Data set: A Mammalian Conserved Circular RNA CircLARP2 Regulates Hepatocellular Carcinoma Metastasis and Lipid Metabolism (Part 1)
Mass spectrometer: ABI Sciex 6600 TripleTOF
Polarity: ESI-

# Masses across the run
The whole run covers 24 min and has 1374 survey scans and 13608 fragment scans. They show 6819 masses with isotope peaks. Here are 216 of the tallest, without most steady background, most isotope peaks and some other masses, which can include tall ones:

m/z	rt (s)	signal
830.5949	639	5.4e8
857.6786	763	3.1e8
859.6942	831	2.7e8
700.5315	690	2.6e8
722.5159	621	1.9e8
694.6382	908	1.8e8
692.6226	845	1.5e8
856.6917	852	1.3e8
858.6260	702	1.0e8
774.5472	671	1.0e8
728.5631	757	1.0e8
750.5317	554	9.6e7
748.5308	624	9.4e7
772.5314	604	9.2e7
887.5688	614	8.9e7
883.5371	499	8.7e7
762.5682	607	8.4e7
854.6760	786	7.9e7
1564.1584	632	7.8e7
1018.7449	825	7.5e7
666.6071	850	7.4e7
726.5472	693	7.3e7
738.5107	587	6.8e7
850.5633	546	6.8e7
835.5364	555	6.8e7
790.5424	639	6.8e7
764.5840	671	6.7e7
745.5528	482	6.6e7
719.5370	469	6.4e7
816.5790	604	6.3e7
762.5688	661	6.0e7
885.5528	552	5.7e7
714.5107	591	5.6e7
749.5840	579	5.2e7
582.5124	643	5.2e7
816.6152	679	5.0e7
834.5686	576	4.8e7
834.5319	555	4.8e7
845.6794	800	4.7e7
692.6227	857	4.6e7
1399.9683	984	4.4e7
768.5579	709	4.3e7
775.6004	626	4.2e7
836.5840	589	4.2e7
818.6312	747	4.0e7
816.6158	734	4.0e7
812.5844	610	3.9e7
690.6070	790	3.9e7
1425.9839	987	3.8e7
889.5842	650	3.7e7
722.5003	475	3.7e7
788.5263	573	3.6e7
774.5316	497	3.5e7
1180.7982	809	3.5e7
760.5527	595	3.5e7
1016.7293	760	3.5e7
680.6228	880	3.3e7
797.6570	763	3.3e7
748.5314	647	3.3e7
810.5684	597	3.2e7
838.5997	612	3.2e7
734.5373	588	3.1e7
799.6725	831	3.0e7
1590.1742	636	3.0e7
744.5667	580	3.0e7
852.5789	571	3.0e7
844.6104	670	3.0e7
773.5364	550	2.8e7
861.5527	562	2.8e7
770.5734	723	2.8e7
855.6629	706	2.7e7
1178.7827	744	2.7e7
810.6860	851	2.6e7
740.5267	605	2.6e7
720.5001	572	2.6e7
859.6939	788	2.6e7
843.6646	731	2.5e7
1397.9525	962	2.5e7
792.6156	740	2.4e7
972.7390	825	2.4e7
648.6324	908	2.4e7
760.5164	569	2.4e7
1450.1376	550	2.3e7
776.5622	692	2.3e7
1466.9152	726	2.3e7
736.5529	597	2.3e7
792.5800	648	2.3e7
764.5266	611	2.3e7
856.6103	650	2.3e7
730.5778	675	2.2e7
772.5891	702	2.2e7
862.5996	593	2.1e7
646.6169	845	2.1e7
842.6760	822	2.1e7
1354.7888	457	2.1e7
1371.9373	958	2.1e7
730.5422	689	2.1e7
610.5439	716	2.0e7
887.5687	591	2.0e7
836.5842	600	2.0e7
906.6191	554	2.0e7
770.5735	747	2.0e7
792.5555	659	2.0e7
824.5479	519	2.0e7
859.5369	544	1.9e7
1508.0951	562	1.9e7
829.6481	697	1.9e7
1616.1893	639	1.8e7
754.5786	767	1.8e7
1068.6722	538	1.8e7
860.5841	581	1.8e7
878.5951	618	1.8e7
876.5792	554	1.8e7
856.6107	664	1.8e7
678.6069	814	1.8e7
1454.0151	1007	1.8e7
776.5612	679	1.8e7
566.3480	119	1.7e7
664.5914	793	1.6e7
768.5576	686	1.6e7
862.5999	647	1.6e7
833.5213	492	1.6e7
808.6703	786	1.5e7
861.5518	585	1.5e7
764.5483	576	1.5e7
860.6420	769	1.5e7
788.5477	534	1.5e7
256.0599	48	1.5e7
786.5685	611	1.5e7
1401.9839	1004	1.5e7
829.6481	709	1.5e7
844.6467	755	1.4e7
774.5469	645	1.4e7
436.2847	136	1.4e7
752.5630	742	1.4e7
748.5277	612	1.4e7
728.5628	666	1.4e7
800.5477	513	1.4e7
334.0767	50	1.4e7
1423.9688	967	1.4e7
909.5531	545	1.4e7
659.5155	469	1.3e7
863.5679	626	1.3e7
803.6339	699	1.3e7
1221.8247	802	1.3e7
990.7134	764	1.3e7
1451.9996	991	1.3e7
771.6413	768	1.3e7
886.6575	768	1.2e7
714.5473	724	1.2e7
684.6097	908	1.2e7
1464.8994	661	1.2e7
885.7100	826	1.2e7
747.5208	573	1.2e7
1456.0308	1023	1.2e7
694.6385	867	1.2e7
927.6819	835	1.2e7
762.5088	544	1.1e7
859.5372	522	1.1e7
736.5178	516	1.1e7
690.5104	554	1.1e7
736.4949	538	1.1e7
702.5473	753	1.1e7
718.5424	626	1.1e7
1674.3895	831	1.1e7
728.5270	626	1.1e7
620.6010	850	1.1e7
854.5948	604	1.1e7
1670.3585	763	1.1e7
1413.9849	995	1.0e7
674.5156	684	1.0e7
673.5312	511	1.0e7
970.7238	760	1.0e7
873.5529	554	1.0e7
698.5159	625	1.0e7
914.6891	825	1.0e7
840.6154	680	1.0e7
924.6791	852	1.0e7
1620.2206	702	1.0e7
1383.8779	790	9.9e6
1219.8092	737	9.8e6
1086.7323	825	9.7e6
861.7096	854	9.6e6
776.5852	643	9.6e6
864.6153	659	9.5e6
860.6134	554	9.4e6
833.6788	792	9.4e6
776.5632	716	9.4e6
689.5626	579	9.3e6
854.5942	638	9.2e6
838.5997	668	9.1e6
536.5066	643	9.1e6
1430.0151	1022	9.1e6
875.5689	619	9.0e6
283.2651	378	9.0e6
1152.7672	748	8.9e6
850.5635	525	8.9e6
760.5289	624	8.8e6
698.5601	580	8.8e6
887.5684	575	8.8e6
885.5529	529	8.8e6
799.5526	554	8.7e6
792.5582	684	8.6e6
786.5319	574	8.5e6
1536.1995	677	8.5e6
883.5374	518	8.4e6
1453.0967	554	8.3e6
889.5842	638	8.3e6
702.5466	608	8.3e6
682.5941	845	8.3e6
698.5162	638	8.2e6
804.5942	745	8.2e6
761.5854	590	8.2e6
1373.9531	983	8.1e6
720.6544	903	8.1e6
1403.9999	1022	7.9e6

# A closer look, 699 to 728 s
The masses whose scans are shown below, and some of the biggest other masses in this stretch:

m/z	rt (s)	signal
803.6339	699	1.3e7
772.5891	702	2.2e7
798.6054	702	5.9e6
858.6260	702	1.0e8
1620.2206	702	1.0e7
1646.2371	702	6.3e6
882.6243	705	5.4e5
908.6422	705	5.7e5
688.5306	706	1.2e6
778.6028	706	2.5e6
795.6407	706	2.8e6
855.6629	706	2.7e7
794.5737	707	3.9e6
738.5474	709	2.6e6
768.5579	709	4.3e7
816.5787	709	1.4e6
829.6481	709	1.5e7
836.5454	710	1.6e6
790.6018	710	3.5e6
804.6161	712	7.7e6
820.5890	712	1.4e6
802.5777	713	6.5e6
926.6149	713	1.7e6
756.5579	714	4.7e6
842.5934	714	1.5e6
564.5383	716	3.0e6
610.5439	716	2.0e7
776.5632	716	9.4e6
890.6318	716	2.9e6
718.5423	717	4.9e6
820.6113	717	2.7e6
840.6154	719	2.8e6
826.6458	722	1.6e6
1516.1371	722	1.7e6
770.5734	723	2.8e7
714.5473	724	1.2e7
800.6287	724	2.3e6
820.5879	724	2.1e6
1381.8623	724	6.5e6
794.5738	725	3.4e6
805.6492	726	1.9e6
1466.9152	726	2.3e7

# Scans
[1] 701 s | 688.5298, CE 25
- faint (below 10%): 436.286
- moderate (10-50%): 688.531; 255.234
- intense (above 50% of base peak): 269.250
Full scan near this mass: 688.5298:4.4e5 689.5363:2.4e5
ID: Ion C38H75NO7P-, likely [M-H]- of C38H76NO7P; structure open.
Fragment ions: 255.234 C16H31O2-; 269.250 C17H33O2-; 436.286 C21H43NO6P-; 688.531 C38H75NO7P- (precursor)

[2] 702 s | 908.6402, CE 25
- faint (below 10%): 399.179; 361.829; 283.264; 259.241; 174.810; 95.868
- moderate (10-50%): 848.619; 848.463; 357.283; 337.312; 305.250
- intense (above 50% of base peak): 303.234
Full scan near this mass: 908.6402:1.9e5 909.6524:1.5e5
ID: Lipid: PC 20:4_22:1 (C50H90NO8P, [M+HCOO]-). Chain lengths come from the fragments; sn-positions and double-bond positions are open.
Fragment ions: 303.234 C20H31O2-; 305.250 C20H33O2-; 337.312 C22H41O2-; 399.179 C16H32O9P-; 848.619 C49H87NO8P- (loss of C2H4O2)

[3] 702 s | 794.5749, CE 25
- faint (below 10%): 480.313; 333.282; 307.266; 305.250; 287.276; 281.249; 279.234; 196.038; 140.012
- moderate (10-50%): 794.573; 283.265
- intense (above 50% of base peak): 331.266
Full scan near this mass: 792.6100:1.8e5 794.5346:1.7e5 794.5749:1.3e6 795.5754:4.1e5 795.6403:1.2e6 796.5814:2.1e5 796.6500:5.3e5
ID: The fragments point to phosphatidylethanolamine: PE 18:0_22:4, C45H82NO8P, [M-H]-.
Fragment ions: 140.012 C2H7NO4P-; 281.249 C18H33O2-; 283.265 C18H35O2-; 305.250 C20H33O2-; 307.266 C20H35O2-; 331.266 C22H35O2-; 333.282 C22H37O2-; 794.573 C45H81NO8P- (precursor)

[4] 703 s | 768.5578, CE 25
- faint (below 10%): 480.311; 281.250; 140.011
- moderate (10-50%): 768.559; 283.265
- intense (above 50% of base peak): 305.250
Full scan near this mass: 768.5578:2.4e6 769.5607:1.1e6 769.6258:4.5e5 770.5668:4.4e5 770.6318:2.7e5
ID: Lipid: PE 18:0_20:3 (C43H80NO8P, [M-H]-).
Fragment ions: 281.250 C18H33O2-; 283.265 C18H35O2-; 305.250 C20H33O2-; 480.311 C23H47NO7P-; 768.559 C43H79NO8P- (precursor)

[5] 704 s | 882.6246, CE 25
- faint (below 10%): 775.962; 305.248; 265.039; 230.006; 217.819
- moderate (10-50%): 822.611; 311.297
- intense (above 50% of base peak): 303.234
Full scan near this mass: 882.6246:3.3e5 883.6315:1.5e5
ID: The ion is C49H89NO10P-.
Fragment ions: 303.234 C20H31O2-; 311.297 C20H39O2-

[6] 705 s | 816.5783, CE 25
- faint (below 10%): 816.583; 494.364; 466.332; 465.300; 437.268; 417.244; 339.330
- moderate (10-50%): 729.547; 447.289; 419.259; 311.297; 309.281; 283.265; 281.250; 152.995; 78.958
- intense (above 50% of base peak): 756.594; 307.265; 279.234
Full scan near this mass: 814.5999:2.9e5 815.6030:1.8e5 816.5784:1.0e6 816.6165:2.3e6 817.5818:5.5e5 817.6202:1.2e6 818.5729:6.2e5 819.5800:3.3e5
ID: The ion is C44H83NO10P-.
Fragment ions: 152.995 C3H6O5P-; 279.234 C18H31O2-; 281.250 C18H33O2-; 283.265 C18H35O2-; 307.265 C20H35O2-; 309.281 C20H37O2-; 311.297 C20H39O2-; 419.259 C21H40O6P-; 437.268 C21H42O7P-; 447.289 C23H44O6P-; 465.300 C23H46O7P-; 466.332 C23H49NO6P-; 729.547 C41H78O8P- (loss of C3H5NO2); 816.583 C44H83NO10P- (precursor)

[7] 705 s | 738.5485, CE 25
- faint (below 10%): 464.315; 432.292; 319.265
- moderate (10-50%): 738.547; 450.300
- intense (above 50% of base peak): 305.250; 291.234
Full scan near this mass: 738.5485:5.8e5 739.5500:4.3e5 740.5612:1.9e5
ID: Ion C42H77NO7P-, likely [M-H]- of C42H78NO7P; structure open. Class: Glycerophospholipids.
Fragment ions: 291.234 C19H31O2-; 305.250 C20H33O2-; 450.300 C22H45NO6P-; 464.315 C23H47NO6P-; 738.547 C42H77NO7P- (precursor)

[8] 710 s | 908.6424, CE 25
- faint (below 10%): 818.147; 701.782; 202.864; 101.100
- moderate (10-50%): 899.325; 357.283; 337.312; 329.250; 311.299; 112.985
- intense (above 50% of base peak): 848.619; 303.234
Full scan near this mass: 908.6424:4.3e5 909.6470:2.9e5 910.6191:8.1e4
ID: phosphatidylcholine; PC 20:4_22:1; C50H90NO8P; [M+HCOO]-.
Fragment ions: 303.234 C20H31O2-; 329.250 C22H33O2-; 337.312 C22H41O2-; 848.619 C49H87NO8P- (loss of C2H4O2)

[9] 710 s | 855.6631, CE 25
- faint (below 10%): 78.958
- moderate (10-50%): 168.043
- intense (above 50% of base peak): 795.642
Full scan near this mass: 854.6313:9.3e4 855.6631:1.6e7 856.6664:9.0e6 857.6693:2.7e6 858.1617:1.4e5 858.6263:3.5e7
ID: Ion C48H92N2O8P-, likely [M+HCOO]- of C47H91N2O6P; structure open.
Fragment ions: 168.043 C4H11NO4P-; 795.642 C46H88N2O6P- (loss of C2H4O2)

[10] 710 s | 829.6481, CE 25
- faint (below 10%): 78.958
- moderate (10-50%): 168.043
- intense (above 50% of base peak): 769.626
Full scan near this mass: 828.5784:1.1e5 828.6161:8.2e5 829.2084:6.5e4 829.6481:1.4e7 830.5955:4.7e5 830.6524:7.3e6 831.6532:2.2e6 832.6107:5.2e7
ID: Level 3: SM 40:2;O2 | C45H89N2O6P | [M+HCOO]-.
Fragment ions: 168.043 C4H11NO4P-; 769.626 C44H86N2O6P- (loss of C2H4O2)

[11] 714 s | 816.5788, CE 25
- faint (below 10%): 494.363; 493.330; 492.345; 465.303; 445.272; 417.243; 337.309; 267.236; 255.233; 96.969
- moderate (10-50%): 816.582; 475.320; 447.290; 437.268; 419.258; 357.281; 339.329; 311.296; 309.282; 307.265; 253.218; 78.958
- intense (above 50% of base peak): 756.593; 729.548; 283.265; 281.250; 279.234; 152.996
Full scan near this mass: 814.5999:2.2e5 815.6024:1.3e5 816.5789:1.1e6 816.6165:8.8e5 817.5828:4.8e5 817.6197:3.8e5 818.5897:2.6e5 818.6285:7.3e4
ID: PS 38:1, C44H84NO10P, [M-H]-; phosphatidylserine by its class-specific fragments. Only the total of carbons and double bonds is known.
Fragment ions: 152.996 C3H6O5P-; 253.218 C16H29O2-; 255.233 C16H31O2-; 279.234 C18H31O2-; 281.250 C18H33O2-; 283.265 C18H35O2-; 307.265 C20H35O2-; 311.296 C20H39O2-; 339.329 C22H43O2-; 357.281 C24H37O2-; 417.243 C21H38O6P-; 419.258 C21H40O6P-; 437.268 C21H42O7P-; 447.290 C23H44O6P-; 475.320 C25H48O6P-; 494.363 C25H53NO6P-; 729.548 C41H78O8P- (loss of C3H5NO2); 816.582 C44H83NO10P- (precursor)

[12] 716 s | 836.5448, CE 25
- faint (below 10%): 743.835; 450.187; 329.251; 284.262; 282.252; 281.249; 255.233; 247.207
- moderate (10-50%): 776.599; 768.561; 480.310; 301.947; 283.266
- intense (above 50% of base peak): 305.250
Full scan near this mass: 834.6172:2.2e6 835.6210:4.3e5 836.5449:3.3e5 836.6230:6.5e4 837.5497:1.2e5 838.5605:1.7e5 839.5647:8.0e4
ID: This mass peaks at the same time as that of scan 4, and together they fit one molecule, C43H80NO8P, as [M-H]- there and [M-H+HCOONa]- here. [M-H+HCOONa]- of PE 38:3, C43H80NO8P. This ion alone may not settle the call.
Fragment ions: 247.207 C17H27O-; 255.233 C16H31O2-; 281.249 C18H33O2-; 283.266 C18H35O2-; 305.250 C20H33O2-

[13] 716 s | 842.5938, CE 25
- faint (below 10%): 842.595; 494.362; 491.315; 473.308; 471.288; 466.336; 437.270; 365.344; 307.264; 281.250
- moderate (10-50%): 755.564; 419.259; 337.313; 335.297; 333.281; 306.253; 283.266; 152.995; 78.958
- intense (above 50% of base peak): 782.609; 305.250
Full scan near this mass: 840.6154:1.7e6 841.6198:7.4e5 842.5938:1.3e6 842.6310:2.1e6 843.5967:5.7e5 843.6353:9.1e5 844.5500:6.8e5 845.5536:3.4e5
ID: [M-H]- of PS 40:2, C46H86NO10P.
Fragment ions: 152.995 C3H6O5P-; 281.250 C18H33O2-; 283.266 C18H35O2-; 305.250 C20H33O2-; 307.264 C20H35O2-; 333.281 C22H37O2-; 335.297 C22H39O2-; 337.313 C22H41O2-; 365.344 C24H45O2-; 419.259 C21H40O6P-; 494.362 C25H53NO6P-; 842.595 C46H85NO10P- (precursor)

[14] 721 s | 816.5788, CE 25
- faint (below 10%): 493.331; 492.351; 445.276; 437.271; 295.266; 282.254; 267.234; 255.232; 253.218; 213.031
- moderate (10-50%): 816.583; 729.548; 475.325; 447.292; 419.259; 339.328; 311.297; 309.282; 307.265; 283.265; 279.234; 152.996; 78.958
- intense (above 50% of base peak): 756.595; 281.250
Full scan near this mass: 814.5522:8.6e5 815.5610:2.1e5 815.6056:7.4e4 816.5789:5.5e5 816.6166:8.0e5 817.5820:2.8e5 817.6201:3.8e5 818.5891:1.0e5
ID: The ion is C44H83NO10P-.
Fragment ions: 152.996 C3H6O5P-; 253.218 C16H29O2-; 267.234 C17H31O2-; 279.234 C18H31O2-; 281.250 C18H33O2-; 283.265 C18H35O2-; 295.266 C19H35O2-; 307.265 C20H35O2-; 309.282 C20H37O2-; 311.297 C20H39O2-; 339.328 C22H43O2-; 419.259 C28H35O3-; 445.276 C30H37O3-; 447.292 C30H39O3-; 493.331 C25H50O7P-; 729.548 C41H78O8P- (loss of C3H5NO2); 816.583 C44H83NO10P- (precursor)

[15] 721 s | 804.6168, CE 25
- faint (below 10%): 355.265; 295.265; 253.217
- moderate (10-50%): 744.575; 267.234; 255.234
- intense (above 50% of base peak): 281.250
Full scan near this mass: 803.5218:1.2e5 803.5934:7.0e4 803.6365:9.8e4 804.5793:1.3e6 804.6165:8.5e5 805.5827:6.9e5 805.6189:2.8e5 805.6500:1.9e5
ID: Ion C44H87NO9P-, likely [M+HCOO]- of C43H86NO7P; structure open. A better scan would help confirm this. The spectrum may be mixed.
Fragment ions: 255.234 C16H31O2-; 267.234 C17H31O2-; 281.250 C18H33O2-; 295.265 C19H35O2-; 355.265 C24H35O2-

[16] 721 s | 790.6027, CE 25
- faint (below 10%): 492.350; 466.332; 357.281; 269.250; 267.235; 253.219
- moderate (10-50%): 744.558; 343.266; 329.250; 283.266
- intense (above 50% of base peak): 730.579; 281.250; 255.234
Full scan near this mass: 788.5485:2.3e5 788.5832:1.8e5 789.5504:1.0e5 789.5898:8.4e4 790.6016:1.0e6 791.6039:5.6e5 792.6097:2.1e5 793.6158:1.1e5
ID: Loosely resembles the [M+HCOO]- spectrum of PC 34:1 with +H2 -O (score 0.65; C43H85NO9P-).

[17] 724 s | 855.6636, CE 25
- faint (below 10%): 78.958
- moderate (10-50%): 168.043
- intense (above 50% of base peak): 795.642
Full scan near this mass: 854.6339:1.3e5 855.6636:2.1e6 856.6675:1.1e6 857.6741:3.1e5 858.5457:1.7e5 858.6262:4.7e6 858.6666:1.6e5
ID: Level 3: SM 42:3;O2 | C47H91N2O6P | [M+HCOO]-. Only the total of carbons and double bonds is known.
Fragment ions: 168.043 C4H11NO4P-; 795.642 C46H88N2O6P- (loss of C2H4O2)

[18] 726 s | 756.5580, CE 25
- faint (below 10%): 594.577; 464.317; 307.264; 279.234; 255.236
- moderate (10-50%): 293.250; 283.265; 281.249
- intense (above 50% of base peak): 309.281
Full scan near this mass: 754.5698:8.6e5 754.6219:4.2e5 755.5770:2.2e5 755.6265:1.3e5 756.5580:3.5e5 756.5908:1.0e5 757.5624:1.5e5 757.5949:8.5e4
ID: [M-H]- of PE 18:0_19:2, C42H80NO8P (rule-based lipid annotation).
Fragment ions: 279.234 C18H31O2-; 281.249 C18H33O2-; 283.265 C18H35O2-; 293.250 C19H33O2-; 309.281 C20H37O2-; 464.317 C23H47NO6P-

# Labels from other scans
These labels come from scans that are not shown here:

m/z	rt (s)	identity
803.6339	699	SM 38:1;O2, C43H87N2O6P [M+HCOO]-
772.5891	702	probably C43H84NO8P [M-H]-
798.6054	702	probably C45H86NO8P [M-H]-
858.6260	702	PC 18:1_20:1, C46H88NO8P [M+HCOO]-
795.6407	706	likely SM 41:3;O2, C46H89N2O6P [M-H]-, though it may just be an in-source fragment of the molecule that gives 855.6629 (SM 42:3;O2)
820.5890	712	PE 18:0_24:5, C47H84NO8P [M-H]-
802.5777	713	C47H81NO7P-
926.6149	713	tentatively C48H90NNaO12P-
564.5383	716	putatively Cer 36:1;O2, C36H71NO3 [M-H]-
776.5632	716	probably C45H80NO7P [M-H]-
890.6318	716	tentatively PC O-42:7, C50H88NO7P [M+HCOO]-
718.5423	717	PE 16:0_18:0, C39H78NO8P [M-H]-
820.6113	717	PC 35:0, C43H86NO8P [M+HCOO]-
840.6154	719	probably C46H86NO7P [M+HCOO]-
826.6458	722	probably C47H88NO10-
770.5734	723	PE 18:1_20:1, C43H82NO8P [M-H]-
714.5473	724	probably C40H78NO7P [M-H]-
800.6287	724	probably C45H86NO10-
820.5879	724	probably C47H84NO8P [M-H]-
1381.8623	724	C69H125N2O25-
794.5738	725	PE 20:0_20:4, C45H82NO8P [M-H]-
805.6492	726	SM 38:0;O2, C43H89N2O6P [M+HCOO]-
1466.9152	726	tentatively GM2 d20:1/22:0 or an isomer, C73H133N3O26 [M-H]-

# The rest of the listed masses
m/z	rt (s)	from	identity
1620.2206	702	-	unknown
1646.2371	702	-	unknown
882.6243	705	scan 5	C49H89NO10P-
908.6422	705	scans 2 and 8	PC 20:4_22:1, C50H90NO8P [M+HCOO]-
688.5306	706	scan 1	probably C38H76NO7P [M-H]-
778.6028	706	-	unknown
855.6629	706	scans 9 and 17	SM 42:3;O2, C47H91N2O6P [M+HCOO]-
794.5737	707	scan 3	PE 18:0_22:4, C45H82NO8P [M-H]-
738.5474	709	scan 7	probably C42H78NO7P [M-H]-
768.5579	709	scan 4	PE 18:0_20:3, C43H80NO8P [M-H]-
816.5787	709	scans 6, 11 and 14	PS 38:1, C44H84NO10P [M-H]-
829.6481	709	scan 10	SM 40:2;O2, C45H89N2O6P [M+HCOO]-
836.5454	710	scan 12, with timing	probably [M-H+HCOONa]- of the molecule that gives 768.5579 (PE 18:0_20:3)
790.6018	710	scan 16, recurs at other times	unknown (perhaps background, or a peak's tail)
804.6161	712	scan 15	probably C43H86NO7P [M+HCOO]- (the spectrum may be mixed)
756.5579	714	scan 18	PE 18:0_19:2, C42H80NO8P [M-H]-
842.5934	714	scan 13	PS 40:2, C46H86NO10P [M-H]-
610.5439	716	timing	probably [M+HCOO]- of the molecule that gives 564.5383 (putatively Cer 36:1;O2)
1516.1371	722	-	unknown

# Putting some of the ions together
- At 709 s, 2 masses probably come from one molecule, PE 18:0_20:3 (C43H80NO8P): 768.5579 [M-H]- and 836.5454 [M-H+HCOONa]-.
- At 716 s, 2 masses probably come from one molecule, putatively Cer 36:1;O2 (C36H71NO3): 564.5383 [M-H]- and 610.5439 [M+HCOO]-.